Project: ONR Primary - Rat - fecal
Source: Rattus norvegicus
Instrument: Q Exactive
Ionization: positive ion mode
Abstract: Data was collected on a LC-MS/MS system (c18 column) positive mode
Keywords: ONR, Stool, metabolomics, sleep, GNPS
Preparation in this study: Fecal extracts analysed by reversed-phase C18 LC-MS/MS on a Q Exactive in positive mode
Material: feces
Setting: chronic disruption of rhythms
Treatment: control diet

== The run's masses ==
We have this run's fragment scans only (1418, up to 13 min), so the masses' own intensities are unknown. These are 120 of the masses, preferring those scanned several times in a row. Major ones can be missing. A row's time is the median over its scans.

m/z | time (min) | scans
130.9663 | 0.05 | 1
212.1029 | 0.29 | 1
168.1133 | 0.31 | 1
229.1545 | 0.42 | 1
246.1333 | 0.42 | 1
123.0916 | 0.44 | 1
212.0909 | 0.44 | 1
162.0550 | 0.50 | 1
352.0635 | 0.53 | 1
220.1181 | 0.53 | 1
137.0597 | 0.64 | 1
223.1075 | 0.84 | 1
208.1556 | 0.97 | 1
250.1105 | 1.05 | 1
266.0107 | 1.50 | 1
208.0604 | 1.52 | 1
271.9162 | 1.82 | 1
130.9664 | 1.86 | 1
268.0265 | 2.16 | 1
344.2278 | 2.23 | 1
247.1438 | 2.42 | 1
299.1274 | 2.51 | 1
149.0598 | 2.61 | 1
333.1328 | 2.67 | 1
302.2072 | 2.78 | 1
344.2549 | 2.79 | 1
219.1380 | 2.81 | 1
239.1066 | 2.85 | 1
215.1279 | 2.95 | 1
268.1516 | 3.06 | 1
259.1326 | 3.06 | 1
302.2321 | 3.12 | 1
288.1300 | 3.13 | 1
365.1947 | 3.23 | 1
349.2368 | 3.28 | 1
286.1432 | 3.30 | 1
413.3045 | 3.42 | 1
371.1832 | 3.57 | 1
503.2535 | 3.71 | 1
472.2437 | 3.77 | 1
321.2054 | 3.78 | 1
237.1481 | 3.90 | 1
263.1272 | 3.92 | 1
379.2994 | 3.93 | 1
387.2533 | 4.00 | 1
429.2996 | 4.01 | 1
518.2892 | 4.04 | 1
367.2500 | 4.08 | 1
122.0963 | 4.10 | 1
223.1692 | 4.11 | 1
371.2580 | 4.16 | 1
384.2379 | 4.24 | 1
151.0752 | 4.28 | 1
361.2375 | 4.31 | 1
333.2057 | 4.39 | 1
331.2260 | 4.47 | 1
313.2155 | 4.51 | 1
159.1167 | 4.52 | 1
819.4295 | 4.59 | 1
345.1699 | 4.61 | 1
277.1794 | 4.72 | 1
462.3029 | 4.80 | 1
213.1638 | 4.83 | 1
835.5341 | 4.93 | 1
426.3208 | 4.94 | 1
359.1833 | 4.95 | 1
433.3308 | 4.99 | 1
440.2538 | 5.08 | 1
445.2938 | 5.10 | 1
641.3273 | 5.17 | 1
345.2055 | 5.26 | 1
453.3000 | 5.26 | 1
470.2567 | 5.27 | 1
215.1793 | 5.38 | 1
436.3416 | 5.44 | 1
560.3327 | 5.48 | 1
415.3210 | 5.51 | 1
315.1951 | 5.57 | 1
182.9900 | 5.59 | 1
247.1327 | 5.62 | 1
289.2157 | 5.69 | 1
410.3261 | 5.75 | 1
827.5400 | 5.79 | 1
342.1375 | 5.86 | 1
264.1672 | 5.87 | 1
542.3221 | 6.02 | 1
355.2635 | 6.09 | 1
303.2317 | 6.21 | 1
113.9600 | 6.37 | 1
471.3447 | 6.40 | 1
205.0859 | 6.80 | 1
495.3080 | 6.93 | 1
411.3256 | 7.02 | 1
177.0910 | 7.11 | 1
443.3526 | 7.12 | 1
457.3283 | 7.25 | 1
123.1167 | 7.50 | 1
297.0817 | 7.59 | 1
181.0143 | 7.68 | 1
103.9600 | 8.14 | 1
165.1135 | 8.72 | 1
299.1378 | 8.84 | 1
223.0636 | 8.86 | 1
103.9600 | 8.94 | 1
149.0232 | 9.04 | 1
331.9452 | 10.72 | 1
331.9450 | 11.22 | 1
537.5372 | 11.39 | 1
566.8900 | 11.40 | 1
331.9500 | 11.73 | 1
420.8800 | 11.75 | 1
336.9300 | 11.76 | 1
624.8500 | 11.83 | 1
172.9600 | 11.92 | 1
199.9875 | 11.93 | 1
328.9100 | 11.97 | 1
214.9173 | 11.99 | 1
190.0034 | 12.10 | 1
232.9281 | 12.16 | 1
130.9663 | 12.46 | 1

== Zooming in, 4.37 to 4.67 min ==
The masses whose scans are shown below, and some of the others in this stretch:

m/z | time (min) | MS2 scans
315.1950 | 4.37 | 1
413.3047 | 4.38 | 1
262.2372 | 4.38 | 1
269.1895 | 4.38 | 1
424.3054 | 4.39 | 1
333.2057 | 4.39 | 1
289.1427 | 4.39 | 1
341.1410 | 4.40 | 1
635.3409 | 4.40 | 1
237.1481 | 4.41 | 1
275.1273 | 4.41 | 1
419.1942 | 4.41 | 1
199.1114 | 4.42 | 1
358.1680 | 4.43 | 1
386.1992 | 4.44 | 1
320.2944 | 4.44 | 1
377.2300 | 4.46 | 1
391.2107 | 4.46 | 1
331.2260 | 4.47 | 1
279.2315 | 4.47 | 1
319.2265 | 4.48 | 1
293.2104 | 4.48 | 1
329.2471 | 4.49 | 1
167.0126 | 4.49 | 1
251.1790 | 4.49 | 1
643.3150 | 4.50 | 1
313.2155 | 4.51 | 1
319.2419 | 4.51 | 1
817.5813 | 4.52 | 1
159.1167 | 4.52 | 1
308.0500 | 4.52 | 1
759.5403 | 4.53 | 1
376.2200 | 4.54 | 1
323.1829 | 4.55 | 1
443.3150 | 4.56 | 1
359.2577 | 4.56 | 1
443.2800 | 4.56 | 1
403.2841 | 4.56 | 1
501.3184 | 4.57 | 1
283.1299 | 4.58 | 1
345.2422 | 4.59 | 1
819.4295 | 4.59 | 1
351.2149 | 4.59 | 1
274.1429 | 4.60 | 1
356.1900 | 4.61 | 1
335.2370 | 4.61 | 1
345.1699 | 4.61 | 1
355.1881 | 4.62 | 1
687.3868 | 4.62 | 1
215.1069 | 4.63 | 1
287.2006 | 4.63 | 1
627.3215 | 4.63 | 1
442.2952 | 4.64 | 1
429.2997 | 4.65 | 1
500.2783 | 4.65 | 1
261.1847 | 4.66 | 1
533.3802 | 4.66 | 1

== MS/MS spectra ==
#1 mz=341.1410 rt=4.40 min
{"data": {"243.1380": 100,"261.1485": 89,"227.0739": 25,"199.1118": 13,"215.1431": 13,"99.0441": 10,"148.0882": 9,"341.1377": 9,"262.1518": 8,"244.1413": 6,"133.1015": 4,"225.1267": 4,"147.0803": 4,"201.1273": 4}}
Tentative composition C17H25O5S+. Another ion of the same compound would help confirm this.
Peak formulas, by exact mass:
- m/z 99.0441 C5H7O2+
- m/z 133.1015 C10H13+
- m/z 147.0803 C10H11O+
- m/z 199.1118 C14H15O+
- m/z 201.1273 C14H17O+
- m/z 215.1431 C15H19O+
- m/z 225.1267 C16H17O+
- m/z 227.0739 C11H15O3S+
- m/z 243.1380 C16H19O2+
- m/z 261.1485 C16H21O3+ loss of CH4O2S

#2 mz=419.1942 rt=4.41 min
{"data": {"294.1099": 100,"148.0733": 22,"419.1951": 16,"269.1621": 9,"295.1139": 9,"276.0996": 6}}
Ion C23H28N2NaO4+, likely [M+Na]+ of C23H28N2O4; structure open.
Peak formulas, by exact mass:
- m/z 148.0733 C7H11NNaO+
- m/z 269.1621 C15H22N2NaO+
- m/z 276.0996 C16H15NNaO2+
- m/z 294.1099 C16H17NNaO3+
- m/z 419.1951 C23H28N2NaO4+ (precursor)

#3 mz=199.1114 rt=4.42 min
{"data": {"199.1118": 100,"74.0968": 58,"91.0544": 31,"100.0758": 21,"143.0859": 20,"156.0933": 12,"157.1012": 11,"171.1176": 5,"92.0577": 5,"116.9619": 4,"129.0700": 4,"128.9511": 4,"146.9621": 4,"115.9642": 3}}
Ion formula C14H15O+; adduct and structure open. This scan alone may not settle the call.

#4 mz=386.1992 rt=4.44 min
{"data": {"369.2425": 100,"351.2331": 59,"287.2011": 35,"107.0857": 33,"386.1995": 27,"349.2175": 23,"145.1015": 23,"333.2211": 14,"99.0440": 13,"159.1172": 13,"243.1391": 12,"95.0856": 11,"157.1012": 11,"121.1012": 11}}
By mass alone: 159.1172 C12H15+, 157.1012 C12H13+, 145.1015 C11H13+, 121.1012 C9H13+, 107.0857 C8H11+, 99.0440 C5H7O2+, 95.0856 C7H11+. Formula: undetermined. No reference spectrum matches.

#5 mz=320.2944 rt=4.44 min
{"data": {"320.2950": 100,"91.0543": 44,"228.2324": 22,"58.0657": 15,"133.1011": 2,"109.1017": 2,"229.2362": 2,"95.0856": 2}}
Ion C21H38NO+, likely [M]+ of C21H38NO; structure open. Likely class: Benzene and substituted derivatives.
Peak formulas, by exact mass:
- m/z 58.0657 C3H8N+
- m/z 91.0543 C7H7+
- m/z 133.1011 C10H13+
- m/z 228.2324 C14H30NO+ loss of C7H8
- m/z 320.2950 C21H38NO+ (precursor)

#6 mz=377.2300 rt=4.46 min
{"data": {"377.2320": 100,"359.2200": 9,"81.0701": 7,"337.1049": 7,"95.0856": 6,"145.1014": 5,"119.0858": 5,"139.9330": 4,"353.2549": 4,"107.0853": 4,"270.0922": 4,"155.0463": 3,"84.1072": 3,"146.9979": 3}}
Ion C20H34NaO5+, likely [M+Na]+ of C20H34O5; structure open.
Possible structures for C20H34O5 [M+Na]+ (probability):
- 22% dinoprost, CCCCCC(O)C=CC1C(O)CC(O)C1CC=CCCCC(=O)O
- 78% something else
Peak formulas, by exact mass:
- m/z 81.0701 C6H9+
- m/z 95.0856 C7H11+
- m/z 107.0853 C8H11+
- m/z 119.0858 C9H11+
- m/z 145.1014 C11H13+
- m/z 359.2200 C20H32NaO4+ loss of H2O
- m/z 377.2320 C20H34NaO5+ (precursor)

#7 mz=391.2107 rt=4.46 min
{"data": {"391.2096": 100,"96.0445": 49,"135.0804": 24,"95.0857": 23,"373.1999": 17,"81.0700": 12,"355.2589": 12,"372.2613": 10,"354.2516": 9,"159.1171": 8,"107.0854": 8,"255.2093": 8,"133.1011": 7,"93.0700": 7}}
Tentative composition C22H31O6+.
Peak formulas, by exact mass:
- m/z 81.0700 C6H9+
- m/z 93.0700 C7H9+
- m/z 95.0857 C7H11+
- m/z 107.0854 C8H11+
- m/z 133.1011 C10H13+
- m/z 135.0804 C9H11O+
- m/z 159.1171 C12H15+
- m/z 373.1999 C22H29O5+ loss of H2O
- m/z 391.2096 C22H31O6+ (precursor)

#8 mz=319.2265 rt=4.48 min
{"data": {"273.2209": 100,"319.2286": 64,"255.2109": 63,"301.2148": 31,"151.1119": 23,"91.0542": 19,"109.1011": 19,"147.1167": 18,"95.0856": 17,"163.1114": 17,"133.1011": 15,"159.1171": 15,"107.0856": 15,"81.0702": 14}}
Ion C20H31O3+, likely [M+H]+ of C20H30O3; structure open. Likely class: Prenol lipids.
Possible structures (probability):
- 12% Isosteviol, CC12CCC3C(CCC4C(C)(C(=O)O)CCCC34C)(CC1=O)C2 as [M+H]+
- 9% Steviol, C=C1CC23CCC4C(C)(C(=O)O)CCCC4(C)C2CCC1(O)C3 as [M+H]+
- 7% C=C1CCC2C(C)(C(=O)O)CCCC2(C)C1CCC(=CCO)CO as [M+H-H2O]+
- 5% CC(C)C1=CC2(O)CCC3C(C)(C)CCCC34C(=O)OC24CC1 as [M+H]+
- 67% something else
Peak formulas, by exact mass:
- m/z 81.0702 C6H9+
- m/z 91.0542 C7H7+
- m/z 95.0856 C7H11+
- m/z 107.0856 C8H11+
- m/z 109.1011 C8H13+
- m/z 133.1011 C10H13+
- m/z 147.1167 C11H15+
- m/z 151.1119 C10H15O+
- m/z 159.1171 C12H15+
- m/z 163.1114 C11H15O+
- m/z 255.2109 C19H27+ loss of CH2O2 + H2O
- m/z 273.2209 C19H29O+ loss of CH2O2
- m/z 319.2286 C20H31O3+ (precursor)

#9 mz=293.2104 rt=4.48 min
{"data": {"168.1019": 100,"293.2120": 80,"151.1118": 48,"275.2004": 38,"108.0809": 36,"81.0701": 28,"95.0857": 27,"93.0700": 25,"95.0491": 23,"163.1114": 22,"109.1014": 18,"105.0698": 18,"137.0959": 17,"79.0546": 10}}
Ion formula C18H29O3+; adduct and structure open. Likely class: Fatty Acyls.
Peak formulas, by exact mass:
- m/z 79.0546 C6H7+
- m/z 81.0701 C6H9+
- m/z 93.0700 C7H9+
- m/z 95.0491 C6H7O+
- m/z 95.0857 C7H11+
- m/z 105.0698 C8H9+
- m/z 109.1014 C8H13+
- m/z 137.0959 C9H13O+
- m/z 151.1118 C10H15O+
- m/z 163.1114 C11H15O+
- m/z 275.2004 C18H27O2+ loss of H2O
- m/z 293.2120 C18H29O3+ (precursor)

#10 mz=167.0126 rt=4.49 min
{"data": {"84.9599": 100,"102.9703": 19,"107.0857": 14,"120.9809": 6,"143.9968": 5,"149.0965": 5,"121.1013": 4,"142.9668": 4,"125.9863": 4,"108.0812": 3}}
Reads as inorganic or metal-containing ion.

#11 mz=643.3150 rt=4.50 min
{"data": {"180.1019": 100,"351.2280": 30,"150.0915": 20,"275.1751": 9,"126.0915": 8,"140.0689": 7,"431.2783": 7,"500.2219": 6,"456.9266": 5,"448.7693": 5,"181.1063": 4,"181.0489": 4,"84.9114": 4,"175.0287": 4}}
Ion C33H47N4O7S+, likely [M+H]+ of C33H46N4O7S; structure open. Likely class: Tetrapyrroles and derivatives. This scan alone may not settle the call.
Peak formulas, by exact mass:
- m/z 126.0915 C7H12NO+
- m/z 150.0915 C9H12NO+
- m/z 180.1019 C10H14NO2+
- m/z 181.0489 C9H9O4+
- m/z 275.1751 C16H23N2O2+
- m/z 351.2280 C19H31N2O4+
- m/z 500.2219 C26H34N3O5S+

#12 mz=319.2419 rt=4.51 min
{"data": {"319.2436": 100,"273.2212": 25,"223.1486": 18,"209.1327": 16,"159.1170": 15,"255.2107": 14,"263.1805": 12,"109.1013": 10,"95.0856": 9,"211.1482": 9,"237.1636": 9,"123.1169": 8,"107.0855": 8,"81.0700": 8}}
Ion formula C24H31+; adduct and structure open. This scan alone may not settle the call.
Peak formulas, by exact mass:
- m/z 81.0700 C6H9+
- m/z 95.0856 C7H11+
- m/z 107.0855 C8H11+
- m/z 109.1013 C8H13+
- m/z 123.1169 C9H15+
- m/z 159.1170 C12H15+
- m/z 209.1327 C16H17+
- m/z 211.1482 C16H19+
- m/z 223.1486 C17H19+ loss of C7H12
- m/z 237.1636 C18H21+ loss of C6H10
- m/z 255.2107 C19H27+ loss of C5H4
- m/z 263.1805 C20H23+ loss of C4H8
- m/z 319.2436 C24H31+ (precursor)

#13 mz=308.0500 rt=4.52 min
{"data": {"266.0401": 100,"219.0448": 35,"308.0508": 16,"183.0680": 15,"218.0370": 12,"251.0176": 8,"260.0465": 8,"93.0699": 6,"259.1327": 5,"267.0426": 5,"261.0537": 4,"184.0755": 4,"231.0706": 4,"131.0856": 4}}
Losses from the precursor: C2H2O to 266.0401. Formula candidates: C15H15ClNO2S+, score 0.86. If right, neutral C15H14ClNO2S, [M+H]+. Assuming C15H15ClNO2S+: fragments: 266.0401 C13H13ClNOS+, 260.0465 C14H11ClNO2+, 218.0370 C12H9ClNO+, 93.0699 C7H9+. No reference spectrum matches.

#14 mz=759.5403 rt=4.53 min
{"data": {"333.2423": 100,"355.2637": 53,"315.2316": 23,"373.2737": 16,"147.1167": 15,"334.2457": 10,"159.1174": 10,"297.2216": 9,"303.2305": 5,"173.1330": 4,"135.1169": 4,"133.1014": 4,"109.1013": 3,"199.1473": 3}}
By mass alone: 159.1174 C12H15+, 147.1167 C11H15+. Formula: undetermined. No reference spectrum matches.

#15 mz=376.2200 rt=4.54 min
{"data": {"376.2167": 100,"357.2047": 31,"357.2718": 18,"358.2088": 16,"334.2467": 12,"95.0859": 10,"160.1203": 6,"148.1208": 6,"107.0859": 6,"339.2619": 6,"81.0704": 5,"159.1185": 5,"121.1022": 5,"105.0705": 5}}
By mass alone: 107.0859 C8H11+, 105.0705 C8H9+, 95.0859 C7H11+, 81.0704 C6H9+. Formula: undetermined. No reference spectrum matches.

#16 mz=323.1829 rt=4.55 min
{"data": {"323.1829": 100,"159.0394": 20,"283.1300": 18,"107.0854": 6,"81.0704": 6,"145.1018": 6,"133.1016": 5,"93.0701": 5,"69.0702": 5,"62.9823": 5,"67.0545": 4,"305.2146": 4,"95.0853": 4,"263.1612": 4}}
Losses from the precursor: C2H4O2 to 263.1612. By mass alone: 145.1018 C11H13+, 133.1016 C10H13+, 107.0854 C8H11+, 95.0853 C7H11+, 93.0701 C7H9+, 81.0704 C6H9+, 69.0702 C5H9+, 67.0545 C5H7+. Formula: undetermined. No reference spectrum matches.

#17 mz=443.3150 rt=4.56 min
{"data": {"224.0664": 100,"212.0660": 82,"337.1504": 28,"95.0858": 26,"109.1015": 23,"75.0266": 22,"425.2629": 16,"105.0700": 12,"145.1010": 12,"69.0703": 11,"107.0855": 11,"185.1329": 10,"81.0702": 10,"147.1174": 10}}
Ion formula C28H43O4+; adduct and structure open. This scan alone may not settle the call. Much of the strong signal is not assigned to this ion.

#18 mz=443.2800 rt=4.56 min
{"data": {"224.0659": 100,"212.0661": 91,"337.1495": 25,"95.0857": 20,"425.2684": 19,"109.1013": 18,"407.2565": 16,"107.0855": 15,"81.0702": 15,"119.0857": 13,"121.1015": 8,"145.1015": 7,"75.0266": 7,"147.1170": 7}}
By mass alone: 147.1170 C11H15+, 145.1015 C11H13+, 121.1015 C9H13+, 119.0857 C9H11+, 109.1013 C8H13+, 107.0855 C8H11+, 95.0857 C7H11+, 81.0702 C6H9+. Formula: undetermined. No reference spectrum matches.

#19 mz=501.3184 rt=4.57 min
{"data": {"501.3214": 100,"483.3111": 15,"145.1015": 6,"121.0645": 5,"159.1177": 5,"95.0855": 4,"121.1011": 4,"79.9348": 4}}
Tentative composition C28H46NaO6+. Another ion of the same compound would help confirm this.
Peak formulas, by exact mass:
- m/z 95.0855 C7H11+
- m/z 121.0645 C8H9O+
- m/z 121.1011 C9H13+
- m/z 145.1015 C11H13+
- m/z 159.1177 C12H15+
- m/z 501.3214 C28H46NaO6+ (precursor)

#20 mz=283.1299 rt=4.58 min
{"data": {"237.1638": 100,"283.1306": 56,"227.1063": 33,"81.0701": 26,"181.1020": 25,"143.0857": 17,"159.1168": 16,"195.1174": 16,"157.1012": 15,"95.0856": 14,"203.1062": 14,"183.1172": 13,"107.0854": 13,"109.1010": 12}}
Tentative composition C16H20NaO3+.
Peak formulas, by exact mass:
- m/z 81.0701 C6H9+
- m/z 95.0856 C7H11+
- m/z 107.0854 C8H11+
- m/z 109.1010 C8H13+
- m/z 143.0857 C11H11+
- m/z 157.1012 C12H13+
- m/z 159.1168 C12H15+
- m/z 181.1020 C14H13+
- m/z 183.1172 C14H15+
- m/z 195.1174 C15H15+
- m/z 203.1062 C13H15O2+ loss of C3H5NaO
- m/z 227.1063 C15H15O2+
- m/z 283.1306 C16H20NaO3+ (precursor)

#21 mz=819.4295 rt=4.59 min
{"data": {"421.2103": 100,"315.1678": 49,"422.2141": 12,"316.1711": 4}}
Ion C46H60N4NaO8+, likely [2M+Na]+ of C23H30N2O4; structure open. Another ion of the same compound would help confirm this.
Peak formulas, by exact mass:
- m/z 315.1678 C16H24N2NaO3+
- m/z 421.2103 C23H30N2NaO4+

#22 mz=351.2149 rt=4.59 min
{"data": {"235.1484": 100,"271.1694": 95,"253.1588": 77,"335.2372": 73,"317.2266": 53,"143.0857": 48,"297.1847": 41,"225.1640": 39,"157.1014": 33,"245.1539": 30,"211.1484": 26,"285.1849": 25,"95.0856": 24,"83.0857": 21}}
Likely calcium adduct ion: CaC18H35N2S+.

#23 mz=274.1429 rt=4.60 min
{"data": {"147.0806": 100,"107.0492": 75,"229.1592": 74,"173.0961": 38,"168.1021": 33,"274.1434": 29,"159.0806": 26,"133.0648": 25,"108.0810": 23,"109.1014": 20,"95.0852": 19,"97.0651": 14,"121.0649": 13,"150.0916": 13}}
Tentative composition C16H20NO3+.
Peak formulas, by exact mass:
- m/z 95.0852 C7H11+
- m/z 97.0651 C6H9O+
- m/z 107.0492 C7H7O+
- m/z 108.0810 C7H10N+
- m/z 109.1014 C8H13+
- m/z 121.0649 C8H9O+
- m/z 133.0648 C9H9O+
- m/z 147.0806 C10H11O+
- m/z 150.0916 C9H12NO+
- m/z 159.0806 C11H11O+
- m/z 168.1021 C9H14NO2+
- m/z 173.0961 C12H13O+
- m/z 274.1434 C16H20NO3+ (precursor)

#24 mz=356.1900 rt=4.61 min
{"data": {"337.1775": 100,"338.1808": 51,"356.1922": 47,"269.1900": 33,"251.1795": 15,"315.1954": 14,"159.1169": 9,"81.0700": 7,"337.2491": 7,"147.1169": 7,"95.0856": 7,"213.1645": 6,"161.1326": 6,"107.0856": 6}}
Losses from the precursor: H2O to 338.1808. By mass alone: 161.1326 C12H17+, 159.1169 C12H15+, 147.1169 C11H15+, 107.0856 C8H11+, 95.0856 C7H11+, 81.0700 C6H9+. Formula: undetermined. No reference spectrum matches.

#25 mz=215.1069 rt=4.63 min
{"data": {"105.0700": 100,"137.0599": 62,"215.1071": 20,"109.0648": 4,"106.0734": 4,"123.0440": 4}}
[M+H]+ of C14H14O2; a weak lead is Dihydropinosylvin, Oc1cc(O)cc(CCc2ccccc2)c1 or something close to it. Likely class: Stilbenes.
Peak formulas, by exact mass:
- m/z 105.0700 C8H9+
- m/z 109.0648 C7H9O+
- m/z 137.0599 C8H9O2+ loss of C6H6
- m/z 215.1071 C14H15O2+ (precursor)

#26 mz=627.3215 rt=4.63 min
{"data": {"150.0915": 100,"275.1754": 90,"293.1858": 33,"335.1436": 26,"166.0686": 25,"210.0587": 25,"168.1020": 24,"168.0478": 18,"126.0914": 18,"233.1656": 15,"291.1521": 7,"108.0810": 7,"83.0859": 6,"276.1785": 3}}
Tentative composition C33H47N4O6S+.
Peak formulas, by exact mass:
- m/z 83.0859 C6H11+
- m/z 108.0810 C7H10N+
- m/z 126.0914 C7H12NO+
- m/z 150.0915 C9H12NO+
- m/z 166.0686 C9H12NS+
- m/z 168.0478 C8H10NOS+
- m/z 168.1020 C9H14NO2+
- m/z 210.0587 C10H12NO2S+
- m/z 233.1656 C14H21N2O+
- m/z 275.1754 C16H23N2O2+
- m/z 291.1521 C16H23N2OS+
- m/z 293.1858 C16H25N2O3+

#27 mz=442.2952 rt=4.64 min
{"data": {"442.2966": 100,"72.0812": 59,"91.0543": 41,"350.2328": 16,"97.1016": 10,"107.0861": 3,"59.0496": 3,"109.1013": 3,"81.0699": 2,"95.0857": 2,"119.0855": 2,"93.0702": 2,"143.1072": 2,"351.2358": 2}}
Tentative composition C27H40NO4+.
Possible structures for C27H40NO4 [M]+ (probability):
- 12% CC(C)(CC(C)(C)c1ccc(OCCOCC[N+](C)(C)Cc2ccccc2)cc1)C(=O)O (in silico)
- 88% something else
Peak formulas, by exact mass:
- m/z 59.0496 C3H7O+
- m/z 72.0812 C4H10N+
- m/z 91.0543 C7H7+
- m/z 97.1016 C7H13+
- m/z 107.0861 C8H11+
- m/z 109.1013 C8H13+
- m/z 350.2328 C20H32NO4+ loss of C7H8
- m/z 442.2966 C27H40NO4+ (precursor)

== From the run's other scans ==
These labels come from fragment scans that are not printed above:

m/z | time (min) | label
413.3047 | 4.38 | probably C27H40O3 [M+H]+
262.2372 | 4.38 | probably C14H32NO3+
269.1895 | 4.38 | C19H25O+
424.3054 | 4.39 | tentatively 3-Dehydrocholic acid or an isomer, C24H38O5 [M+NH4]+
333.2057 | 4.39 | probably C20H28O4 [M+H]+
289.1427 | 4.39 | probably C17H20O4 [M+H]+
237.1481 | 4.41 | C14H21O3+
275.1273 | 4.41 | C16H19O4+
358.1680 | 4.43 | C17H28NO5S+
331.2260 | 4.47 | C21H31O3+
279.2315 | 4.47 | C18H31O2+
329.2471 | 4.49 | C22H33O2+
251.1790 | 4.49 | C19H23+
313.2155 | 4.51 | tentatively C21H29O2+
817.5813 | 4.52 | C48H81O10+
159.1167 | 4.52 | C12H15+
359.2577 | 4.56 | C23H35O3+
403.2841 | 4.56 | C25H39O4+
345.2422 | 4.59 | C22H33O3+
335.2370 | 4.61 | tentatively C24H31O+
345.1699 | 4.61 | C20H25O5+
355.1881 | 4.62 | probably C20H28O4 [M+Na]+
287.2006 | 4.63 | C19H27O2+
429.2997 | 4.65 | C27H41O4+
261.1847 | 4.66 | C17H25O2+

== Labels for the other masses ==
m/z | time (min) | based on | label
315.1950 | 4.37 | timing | probably [M+H-H2O]+ of the molecule that gives 333.2057 (C20H28O4)
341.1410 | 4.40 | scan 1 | tentatively C17H25O5S+
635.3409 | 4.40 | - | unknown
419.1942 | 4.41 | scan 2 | probably C23H28N2O4 [M+Na]+
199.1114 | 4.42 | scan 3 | probably C14H15O+
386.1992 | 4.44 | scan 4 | unknown
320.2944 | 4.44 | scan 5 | probably C21H38NO [M]+
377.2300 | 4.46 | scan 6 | probably C20H34O5 [M+Na]+
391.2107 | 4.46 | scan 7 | tentatively C22H31O6+
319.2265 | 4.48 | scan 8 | probably C20H30O3 [M+H]+
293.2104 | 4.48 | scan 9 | C18H29O3+
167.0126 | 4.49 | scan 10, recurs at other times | probably an inorganic or metal-containing ion (perhaps background, or a peak's tail)
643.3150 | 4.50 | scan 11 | probably C33H46N4O7S [M+H]+
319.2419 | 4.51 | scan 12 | probably C24H31+
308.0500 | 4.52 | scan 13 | unknown
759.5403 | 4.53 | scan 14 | unknown
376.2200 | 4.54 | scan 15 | unknown
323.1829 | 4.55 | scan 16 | unknown
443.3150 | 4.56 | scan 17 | probably C28H43O4+ (the spectrum may be mixed)
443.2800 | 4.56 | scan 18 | unknown
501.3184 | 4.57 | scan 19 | tentatively C28H46NaO6+
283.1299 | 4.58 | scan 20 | tentatively C16H20NaO3+
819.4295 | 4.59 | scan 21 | probably C23H30N2O4 [2M+Na]+
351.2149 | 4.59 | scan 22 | probably a calcium adduct ion
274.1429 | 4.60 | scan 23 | tentatively C16H20NO3+
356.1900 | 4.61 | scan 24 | unknown
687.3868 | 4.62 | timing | probably [2M+Na]+ of the molecule that gives 355.1881 (C20H28O4)
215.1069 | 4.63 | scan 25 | tentatively Dihydropinosylvin or an isomer, C14H14O2 [M+H]+
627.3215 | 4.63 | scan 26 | tentatively C33H47N4O6S+
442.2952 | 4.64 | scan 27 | tentatively C27H40NO4+
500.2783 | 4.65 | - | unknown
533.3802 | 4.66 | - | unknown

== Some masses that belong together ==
- At 4.39 min, 2 masses probably come from one molecule, C20H28O4: 333.2057 [M+H]+ and 315.1950 [M+H-H2O]+.
- At 4.62 min, 2 masses probably come from one molecule, C20H28O4: 355.1881 [M+Na]+ and 687.3868 [2M+Na]+.